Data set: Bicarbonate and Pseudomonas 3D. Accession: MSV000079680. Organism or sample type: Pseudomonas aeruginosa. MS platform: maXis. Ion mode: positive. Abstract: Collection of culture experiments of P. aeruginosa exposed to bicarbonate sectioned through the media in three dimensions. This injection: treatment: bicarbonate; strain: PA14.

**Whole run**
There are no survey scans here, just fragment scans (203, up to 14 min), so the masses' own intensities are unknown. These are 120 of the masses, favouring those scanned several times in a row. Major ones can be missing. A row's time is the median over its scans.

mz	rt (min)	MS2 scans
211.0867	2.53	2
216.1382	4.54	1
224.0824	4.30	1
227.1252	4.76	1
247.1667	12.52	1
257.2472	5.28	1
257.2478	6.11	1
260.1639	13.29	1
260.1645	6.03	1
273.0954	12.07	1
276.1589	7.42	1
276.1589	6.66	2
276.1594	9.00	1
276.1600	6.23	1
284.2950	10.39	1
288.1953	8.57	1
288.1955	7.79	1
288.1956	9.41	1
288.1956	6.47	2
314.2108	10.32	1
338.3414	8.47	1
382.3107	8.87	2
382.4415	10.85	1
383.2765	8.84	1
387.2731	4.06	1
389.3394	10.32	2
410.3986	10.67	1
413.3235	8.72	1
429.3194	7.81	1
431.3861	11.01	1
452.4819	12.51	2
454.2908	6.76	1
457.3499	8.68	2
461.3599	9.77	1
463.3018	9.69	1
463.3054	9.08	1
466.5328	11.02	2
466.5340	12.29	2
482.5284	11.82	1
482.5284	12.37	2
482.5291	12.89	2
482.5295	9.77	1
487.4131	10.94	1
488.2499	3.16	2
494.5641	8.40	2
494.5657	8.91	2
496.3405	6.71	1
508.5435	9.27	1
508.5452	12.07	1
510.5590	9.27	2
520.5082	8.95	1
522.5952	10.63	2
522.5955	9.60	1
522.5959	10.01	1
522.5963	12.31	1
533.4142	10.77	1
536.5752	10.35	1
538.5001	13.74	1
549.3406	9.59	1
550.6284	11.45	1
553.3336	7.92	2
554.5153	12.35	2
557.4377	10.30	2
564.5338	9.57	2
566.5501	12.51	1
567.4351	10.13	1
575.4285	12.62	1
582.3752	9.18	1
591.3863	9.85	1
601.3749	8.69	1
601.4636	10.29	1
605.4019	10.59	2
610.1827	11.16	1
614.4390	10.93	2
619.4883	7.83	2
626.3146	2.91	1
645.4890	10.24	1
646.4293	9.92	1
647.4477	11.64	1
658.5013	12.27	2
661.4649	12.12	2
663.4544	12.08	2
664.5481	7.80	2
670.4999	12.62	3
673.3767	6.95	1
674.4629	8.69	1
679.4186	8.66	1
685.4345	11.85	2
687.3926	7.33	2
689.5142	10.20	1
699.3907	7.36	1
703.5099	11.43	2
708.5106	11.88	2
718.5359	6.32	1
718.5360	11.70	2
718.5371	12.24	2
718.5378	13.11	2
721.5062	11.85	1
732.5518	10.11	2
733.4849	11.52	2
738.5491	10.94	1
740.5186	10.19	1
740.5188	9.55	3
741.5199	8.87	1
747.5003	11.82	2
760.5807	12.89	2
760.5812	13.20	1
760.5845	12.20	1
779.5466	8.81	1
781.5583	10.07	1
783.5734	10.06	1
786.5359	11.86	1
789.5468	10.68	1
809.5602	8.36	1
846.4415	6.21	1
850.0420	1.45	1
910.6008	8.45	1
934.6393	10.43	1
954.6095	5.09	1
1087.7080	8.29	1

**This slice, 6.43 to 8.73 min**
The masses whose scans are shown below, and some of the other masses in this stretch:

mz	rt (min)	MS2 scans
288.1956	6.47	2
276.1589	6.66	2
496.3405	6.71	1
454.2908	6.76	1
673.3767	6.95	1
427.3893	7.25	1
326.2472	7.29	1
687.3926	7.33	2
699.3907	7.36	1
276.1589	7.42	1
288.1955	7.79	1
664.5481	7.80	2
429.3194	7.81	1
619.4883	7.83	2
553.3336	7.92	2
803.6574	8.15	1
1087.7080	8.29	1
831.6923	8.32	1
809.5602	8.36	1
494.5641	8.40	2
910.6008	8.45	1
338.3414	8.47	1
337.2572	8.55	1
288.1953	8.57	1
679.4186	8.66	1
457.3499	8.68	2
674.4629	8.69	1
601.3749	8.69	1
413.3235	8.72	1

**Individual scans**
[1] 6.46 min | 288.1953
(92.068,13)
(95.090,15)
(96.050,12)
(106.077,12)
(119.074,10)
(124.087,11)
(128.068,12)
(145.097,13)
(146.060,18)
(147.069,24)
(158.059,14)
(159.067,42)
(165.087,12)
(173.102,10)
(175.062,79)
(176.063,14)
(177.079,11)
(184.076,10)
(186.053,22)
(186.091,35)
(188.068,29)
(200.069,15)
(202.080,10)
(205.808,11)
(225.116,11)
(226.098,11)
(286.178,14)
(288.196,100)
Ion formula C18H26NO2+; adduct and structure open.

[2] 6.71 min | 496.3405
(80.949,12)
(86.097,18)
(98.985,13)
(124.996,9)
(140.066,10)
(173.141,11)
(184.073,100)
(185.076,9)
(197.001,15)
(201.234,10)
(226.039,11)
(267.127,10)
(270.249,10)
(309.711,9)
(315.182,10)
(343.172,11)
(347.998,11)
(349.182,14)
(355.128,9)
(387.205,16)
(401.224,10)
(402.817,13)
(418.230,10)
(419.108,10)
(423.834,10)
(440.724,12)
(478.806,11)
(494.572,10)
Ion formula probably C24H51NO7P+.
Peak formulas, by exact mass: m/z 86.097 C5H12N+; m/z 98.985 H4O4P+; m/z 184.073 C5H15NO4P+

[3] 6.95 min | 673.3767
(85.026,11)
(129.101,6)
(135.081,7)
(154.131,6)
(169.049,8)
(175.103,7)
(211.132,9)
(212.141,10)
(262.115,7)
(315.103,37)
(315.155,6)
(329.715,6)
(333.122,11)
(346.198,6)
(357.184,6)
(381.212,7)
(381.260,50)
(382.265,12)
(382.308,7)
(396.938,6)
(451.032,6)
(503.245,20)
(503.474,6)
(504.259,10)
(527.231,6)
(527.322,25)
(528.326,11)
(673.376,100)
Losses from the precursor: C6H10O4 to 527.322. By mass alone: 135.081 C9H11O+. No formula scored well. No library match.

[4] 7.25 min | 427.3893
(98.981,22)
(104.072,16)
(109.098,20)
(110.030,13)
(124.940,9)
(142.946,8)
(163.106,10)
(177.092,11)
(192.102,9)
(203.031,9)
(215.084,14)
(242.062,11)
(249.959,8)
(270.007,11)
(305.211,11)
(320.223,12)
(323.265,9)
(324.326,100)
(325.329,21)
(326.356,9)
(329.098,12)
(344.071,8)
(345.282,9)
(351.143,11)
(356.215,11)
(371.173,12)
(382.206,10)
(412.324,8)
Ion formula probably C25H51N2O3+.

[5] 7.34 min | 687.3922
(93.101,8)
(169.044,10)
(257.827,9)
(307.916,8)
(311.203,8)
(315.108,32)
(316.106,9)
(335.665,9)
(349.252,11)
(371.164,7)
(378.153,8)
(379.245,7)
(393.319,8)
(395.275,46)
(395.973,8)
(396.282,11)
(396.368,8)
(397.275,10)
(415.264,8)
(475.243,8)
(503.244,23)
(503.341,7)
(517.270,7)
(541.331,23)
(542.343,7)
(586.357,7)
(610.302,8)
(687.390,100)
Ion formula probably C33H60NaO13+.
Peak formulas, by exact mass: m/z 315.108 C14H19O8+; m/z 378.153 C16H26O10+•; m/z 393.319 C21H45O6+; m/z 395.275 C21H40NaO5+; m/z 415.264 C20H40NaO7+; m/z 541.331 C27H50NaO9+; m/z 687.390 precursor

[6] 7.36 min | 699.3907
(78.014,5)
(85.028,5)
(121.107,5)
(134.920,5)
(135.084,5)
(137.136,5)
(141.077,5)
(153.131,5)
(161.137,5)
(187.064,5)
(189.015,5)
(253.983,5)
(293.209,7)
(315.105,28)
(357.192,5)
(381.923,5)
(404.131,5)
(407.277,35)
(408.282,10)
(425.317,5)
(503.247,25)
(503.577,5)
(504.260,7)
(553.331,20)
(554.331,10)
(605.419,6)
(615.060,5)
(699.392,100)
C34H60NaO13+; most likely C34H60O13 as [M+Na]+. No structure assigned. Class: Fatty Acyls. A better scan would help confirm this.
Candidates for C34H60O13 [M+Na]+, with the chance of each: CCCCCCCC=CC(CC(=O)O)OC(=O)CC(CCCCCCC)OC1OC(C)C(O)C(O)C1OC1OC(C)C(O)C(O)C1O (in silico) 0.11; none of these 0.89
Peak formulas, by exact mass: m/z 85.028 C4H5O2+; m/z 189.015 C8H6NaO4+; m/z 357.192 C18H29O7+; m/z 553.331 C28H50NaO9+; m/z 699.392 precursor

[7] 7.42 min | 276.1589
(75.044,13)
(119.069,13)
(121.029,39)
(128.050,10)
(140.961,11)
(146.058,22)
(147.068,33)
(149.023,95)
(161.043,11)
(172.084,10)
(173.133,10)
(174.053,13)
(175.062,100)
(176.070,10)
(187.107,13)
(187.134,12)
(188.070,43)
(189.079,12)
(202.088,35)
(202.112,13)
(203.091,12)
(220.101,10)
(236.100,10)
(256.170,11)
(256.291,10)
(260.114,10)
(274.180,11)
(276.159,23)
C16H22NO3+; most likely C16H21NO3 as [M+H]+. No structure assigned.
Candidates for C16H21NO3 [M+H]+, with the chance of each: 3-hydroxy-2-(7-hydroxyheptyl)-1H-quinolin-4-one, OCCCCCCCc1nc2ccccc2c(O)c1O (in silico) 0.11; Methylenedioxypyrovalerone, CCCC(C(=O)c1ccc2c(c1)OCO2)N1CCCC1 0.03; none of these 0.86
Peak formulas, by exact mass: m/z 75.044 C3H7O2+; m/z 119.069 C5H11O3+; m/z 121.029 C7H5O2+; m/z 128.050 C9H6N+; m/z 147.068 C9H9NO+•; m/z 149.023 C8H5O3+; m/z 173.133 C13H17+; m/z 175.062 C10H9NO2+•; m/z 176.070 C10H10NO2+; m/z 187.134 C13H17N+•; m/z 188.070 C11H10NO2+ (loss of C5H12O); m/z 189.079 C11H11NO2+•; m/z 276.159 precursor

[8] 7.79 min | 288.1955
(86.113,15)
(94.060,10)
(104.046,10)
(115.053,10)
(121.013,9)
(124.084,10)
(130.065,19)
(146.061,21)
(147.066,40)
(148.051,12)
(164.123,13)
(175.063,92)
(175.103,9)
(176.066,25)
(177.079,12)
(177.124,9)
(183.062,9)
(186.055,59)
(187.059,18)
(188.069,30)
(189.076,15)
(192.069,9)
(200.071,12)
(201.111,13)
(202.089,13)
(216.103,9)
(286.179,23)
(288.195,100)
Ion formula C18H26NO2+; adduct and structure open.

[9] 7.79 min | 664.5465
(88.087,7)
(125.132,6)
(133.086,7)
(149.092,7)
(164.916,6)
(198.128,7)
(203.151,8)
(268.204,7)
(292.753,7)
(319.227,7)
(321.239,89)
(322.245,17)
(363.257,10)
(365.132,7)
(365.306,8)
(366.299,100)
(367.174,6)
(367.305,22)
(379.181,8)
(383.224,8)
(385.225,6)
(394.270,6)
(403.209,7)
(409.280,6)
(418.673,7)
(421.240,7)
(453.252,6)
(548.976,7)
Ion formula probably C40H74NO6+. A better scan would help confirm this.
Peak formulas, by exact mass: m/z 125.132 C9H17+; m/z 198.128 C14H16N+; m/z 268.204 C19H26N+; m/z 319.227 C20H31O3+; m/z 363.257 C25H33NO+•; m/z 365.306 C23H41O3+; m/z 366.299 C22H40NO3+

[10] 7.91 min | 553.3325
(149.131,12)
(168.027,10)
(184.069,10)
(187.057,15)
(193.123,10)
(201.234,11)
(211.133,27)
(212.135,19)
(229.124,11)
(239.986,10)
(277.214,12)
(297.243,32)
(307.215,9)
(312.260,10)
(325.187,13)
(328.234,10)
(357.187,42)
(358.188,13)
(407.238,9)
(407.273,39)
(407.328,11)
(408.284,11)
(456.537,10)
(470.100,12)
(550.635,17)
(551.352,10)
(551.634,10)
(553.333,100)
C28H50NaO9+; most likely C28H50O9 as [M+Na]+. No structure assigned. A better scan would help confirm this.
Candidates for C28H50O9 [M+Na]+, with the chance of each: CCCCCCC=CCC(CC(=O)OC(CCCCCCC)CC(=O)O)OC1OC(C)C(O)C(O)C1O 0.09; CCCCCCCC=CC(CC(=O)O)OC(=O)CC(CCCCCCC)OC1OC(C)C(O)C(O)C1O (in silico) 0.09; none of these 0.82
Peak formulas, by exact mass: m/z 149.131 C11H17+; m/z 187.057 C6H12NaO5+; m/z 193.123 C12H17O2+; m/z 211.133 C12H19O3+; m/z 297.243 C18H33O3+; m/z 325.187 C14H29O8+; m/z 357.187 C16H30NaO7+; m/z 407.238 C21H36NaO6+; m/z 407.273 C22H40NaO5+; m/z 553.333 precursor

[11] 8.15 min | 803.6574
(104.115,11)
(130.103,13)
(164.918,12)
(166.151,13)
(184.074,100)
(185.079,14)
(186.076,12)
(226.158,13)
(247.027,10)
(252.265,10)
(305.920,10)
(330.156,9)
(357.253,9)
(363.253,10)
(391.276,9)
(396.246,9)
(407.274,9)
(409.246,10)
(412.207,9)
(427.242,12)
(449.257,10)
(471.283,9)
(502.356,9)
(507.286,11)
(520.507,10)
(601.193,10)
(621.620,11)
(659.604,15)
Ion formula probably C45H92N2O7P+. A better scan would help confirm this.

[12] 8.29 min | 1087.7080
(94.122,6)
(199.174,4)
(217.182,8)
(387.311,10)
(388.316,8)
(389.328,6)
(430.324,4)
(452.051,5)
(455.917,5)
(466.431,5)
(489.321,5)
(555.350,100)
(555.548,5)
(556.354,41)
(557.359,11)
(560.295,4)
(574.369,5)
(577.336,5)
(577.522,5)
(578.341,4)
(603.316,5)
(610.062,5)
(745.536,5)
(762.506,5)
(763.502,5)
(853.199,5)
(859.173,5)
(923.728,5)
Ion formula probably C56H104NaO18+. A better scan would help confirm this. Some main peaks are unassigned, so the spectrum may be mixed.

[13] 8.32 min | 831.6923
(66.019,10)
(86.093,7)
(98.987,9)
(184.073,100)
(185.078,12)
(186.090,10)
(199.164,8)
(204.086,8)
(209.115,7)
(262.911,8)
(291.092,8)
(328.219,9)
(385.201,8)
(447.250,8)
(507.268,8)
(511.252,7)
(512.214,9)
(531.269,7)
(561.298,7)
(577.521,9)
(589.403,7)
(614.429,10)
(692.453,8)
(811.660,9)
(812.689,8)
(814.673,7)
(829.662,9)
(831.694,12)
Ion formula probably C47H96N2O7P+.
Peak formulas, by exact mass: m/z 184.073 C5H15NO4P+; m/z 186.090 C12H12NO+; m/z 577.521 C37H69O4+; m/z 814.673 C47H93NO7P+ (loss of NH3); m/z 831.694 precursor

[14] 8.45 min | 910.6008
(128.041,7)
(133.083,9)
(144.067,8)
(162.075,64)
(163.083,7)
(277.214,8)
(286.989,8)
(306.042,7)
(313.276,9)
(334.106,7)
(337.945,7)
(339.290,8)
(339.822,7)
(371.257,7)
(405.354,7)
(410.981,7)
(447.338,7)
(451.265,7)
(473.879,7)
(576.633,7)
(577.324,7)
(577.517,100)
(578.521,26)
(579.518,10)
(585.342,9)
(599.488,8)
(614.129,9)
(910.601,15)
Ion formula probably C46H89NO14P+.
Candidates for C46H88NO14P [M+H]+, with the chance of each: CCCCCCC=CCCCCCCCCCC(=O)OCC(COP(=O)(O)OCC(CO)OC1OC(CO)C(O)C(O)C1N)OC(=O)CCCCCCCCCCCCCCC 0.19; none of these 0.81
Peak formulas, by exact mass: m/z 162.075 C6H12NO4+; m/z 277.214 C18H29O2+; m/z 339.290 C21H39O3+; m/z 405.354 C23H49O5+; m/z 577.517 C37H69O4+; m/z 585.342 C27H54O11P+; m/z 599.488 C35H67O7+; m/z 910.601 precursor

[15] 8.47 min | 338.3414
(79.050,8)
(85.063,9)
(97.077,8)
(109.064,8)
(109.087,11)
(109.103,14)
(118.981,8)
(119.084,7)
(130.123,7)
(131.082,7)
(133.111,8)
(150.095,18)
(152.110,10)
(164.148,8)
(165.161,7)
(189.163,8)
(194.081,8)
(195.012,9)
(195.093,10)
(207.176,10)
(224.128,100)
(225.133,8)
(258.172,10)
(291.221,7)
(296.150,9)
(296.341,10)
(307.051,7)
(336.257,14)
By mass alone: 130.123 C7H16NO+, 97.077 C5H9N2+. No formula scored well. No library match.

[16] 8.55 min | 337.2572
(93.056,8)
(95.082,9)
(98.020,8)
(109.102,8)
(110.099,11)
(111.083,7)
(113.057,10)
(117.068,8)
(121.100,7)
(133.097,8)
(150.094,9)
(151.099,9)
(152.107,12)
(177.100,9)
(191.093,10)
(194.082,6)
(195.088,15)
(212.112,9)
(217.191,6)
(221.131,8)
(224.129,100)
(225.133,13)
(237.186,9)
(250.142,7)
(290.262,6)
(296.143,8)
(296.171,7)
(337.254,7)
Ion formula probably C20H34NO3+. What was isolated is the M+1 isotope of that ion.

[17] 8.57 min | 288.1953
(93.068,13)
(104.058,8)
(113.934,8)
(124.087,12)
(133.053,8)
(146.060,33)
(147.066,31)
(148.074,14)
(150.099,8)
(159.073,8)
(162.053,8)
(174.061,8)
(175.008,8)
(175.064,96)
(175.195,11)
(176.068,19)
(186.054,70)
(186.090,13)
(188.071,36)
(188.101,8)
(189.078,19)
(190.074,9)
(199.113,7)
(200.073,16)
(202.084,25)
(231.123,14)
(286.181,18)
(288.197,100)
Ion formula C18H26NO2+; adduct and structure open.

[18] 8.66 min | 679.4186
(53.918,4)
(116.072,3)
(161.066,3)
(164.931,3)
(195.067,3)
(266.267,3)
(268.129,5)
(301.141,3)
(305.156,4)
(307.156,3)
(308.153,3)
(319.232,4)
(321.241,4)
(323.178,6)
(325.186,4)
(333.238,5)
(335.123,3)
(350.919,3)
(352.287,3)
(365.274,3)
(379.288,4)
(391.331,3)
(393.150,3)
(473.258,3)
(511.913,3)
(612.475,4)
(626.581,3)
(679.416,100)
Ion formula probably C39H60NaO8+. Another ion of the same compound would help confirm this.

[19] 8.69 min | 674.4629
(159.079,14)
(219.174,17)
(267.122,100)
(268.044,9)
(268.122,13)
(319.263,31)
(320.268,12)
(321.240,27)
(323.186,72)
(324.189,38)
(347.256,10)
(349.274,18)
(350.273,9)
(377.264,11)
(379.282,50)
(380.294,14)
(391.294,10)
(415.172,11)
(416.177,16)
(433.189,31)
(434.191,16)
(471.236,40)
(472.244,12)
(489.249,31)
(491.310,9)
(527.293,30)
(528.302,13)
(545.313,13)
[M+NH4]+ of C39H60O8, probably CC(C)(C)c1cc(CCC(=O)OCC(CO)(CO)COC(=O)CCc2cc(C(C)(C)C)c(O)c(C(C)(C)C)c2)cc(C(C)(C)C)c1O. A better scan would help confirm this.
Candidates for C39H60O8 [M+NH4]+, with the chance of each: CC(C)(C)c1cc(CCC(=O)OCC(CO)(CO)COC(=O)CCc2cc(C(C)(C)C)c(O)c(C(C)(C)C)c2)cc(C(C)(C)C)c1O 0.73; none of these 0.27
Peak formulas, by exact mass: m/z 159.079 C11H11O+; m/z 219.174 C15H23O+ from *Cc1cc(C(C)(C)C)c(O)c(C(C)(C)C)c1; m/z 267.122 C14H19O5+; m/z 268.044 C11H10NO7+; m/z 268.122 C21H16+•; m/z 319.263 C21H35O2+; m/z 321.240 C20H33O3+; m/z 323.186 C18H27O5+; m/z 324.189 C25H24+•; m/z 347.256 C22H35O3+; m/z 349.274 C22H37O3+; m/z 379.282 C23H39O4+; m/z 380.294 C26H38NO+; m/z 434.191 C23H30O8+•; m/z 472.244 C27H36O7+•; m/z 489.249 C27H37O8+; m/z 545.313 C31H45O8+

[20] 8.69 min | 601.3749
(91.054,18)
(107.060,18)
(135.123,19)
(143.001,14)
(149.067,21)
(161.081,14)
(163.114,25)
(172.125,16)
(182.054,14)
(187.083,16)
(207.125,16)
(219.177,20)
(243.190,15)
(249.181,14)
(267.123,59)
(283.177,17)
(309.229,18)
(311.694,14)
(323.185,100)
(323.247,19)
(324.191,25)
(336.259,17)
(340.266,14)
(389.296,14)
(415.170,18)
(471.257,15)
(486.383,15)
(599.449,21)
By mass alone: 107.060 C6H7N2+, 91.054 C7H7+. No formula scored well. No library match.

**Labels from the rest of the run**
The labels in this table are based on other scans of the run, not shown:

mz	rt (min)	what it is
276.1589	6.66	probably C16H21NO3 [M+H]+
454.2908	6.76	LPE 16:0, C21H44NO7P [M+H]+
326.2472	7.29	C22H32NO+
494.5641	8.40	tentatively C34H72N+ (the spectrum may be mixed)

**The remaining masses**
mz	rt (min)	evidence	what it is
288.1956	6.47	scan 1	probably C18H26NO2+
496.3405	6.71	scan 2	tentatively C24H51NO7P+
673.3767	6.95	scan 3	unlabelled
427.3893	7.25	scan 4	tentatively C25H51N2O3+
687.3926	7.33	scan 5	tentatively C33H60NaO13+
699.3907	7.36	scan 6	probably C34H60O13 [M+Na]+
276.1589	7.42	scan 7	probably C16H21NO3 [M+H]+
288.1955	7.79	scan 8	probably C18H26NO2+
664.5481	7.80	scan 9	tentatively C40H74NO6+
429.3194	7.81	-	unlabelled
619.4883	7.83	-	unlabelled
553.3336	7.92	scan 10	probably C28H50O9 [M+Na]+
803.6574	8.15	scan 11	tentatively C45H92N2O7P+
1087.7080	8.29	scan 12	tentatively C56H104NaO18+ (the spectrum may be mixed)
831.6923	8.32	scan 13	tentatively C47H96N2O7P+
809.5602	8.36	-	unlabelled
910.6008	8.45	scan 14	tentatively C46H89NO14P+
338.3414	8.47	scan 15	unlabelled
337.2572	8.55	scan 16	perhaps an isotope peak of C20H34NO3+
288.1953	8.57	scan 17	probably C18H26NO2+
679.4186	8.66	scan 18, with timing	probably [M+Na]+ of the molecule that gives 674.4629 (C39H60O8), usually a lab contaminant
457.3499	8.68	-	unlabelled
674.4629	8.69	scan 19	likely CC(C)(C)c1cc(CCC(=O)OCC(CO)(CO)COC(=O)CCc2cc(C(C)(C)C)c(O)c(C(C)(C)C)c2)cc(C(C)(C)C)c1O, C39H60O8 [M+NH4]+, usually a lab contaminant
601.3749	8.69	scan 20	unlabelled
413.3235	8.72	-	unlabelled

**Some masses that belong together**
- At 8.69 min, 2 masses probably come from one molecule, likely CC(C)(C)c1cc(CCC(=O)OCC(CO)(CO)COC(=O)CCc2cc(C(C)(C)C)c(O)c(C(C)(C)C)c2)cc(C(C)(C)C)c1O (C39H60O8), usually a lab contaminant: 674.4629 [M+NH4]+ and 679.4186 [M+Na]+.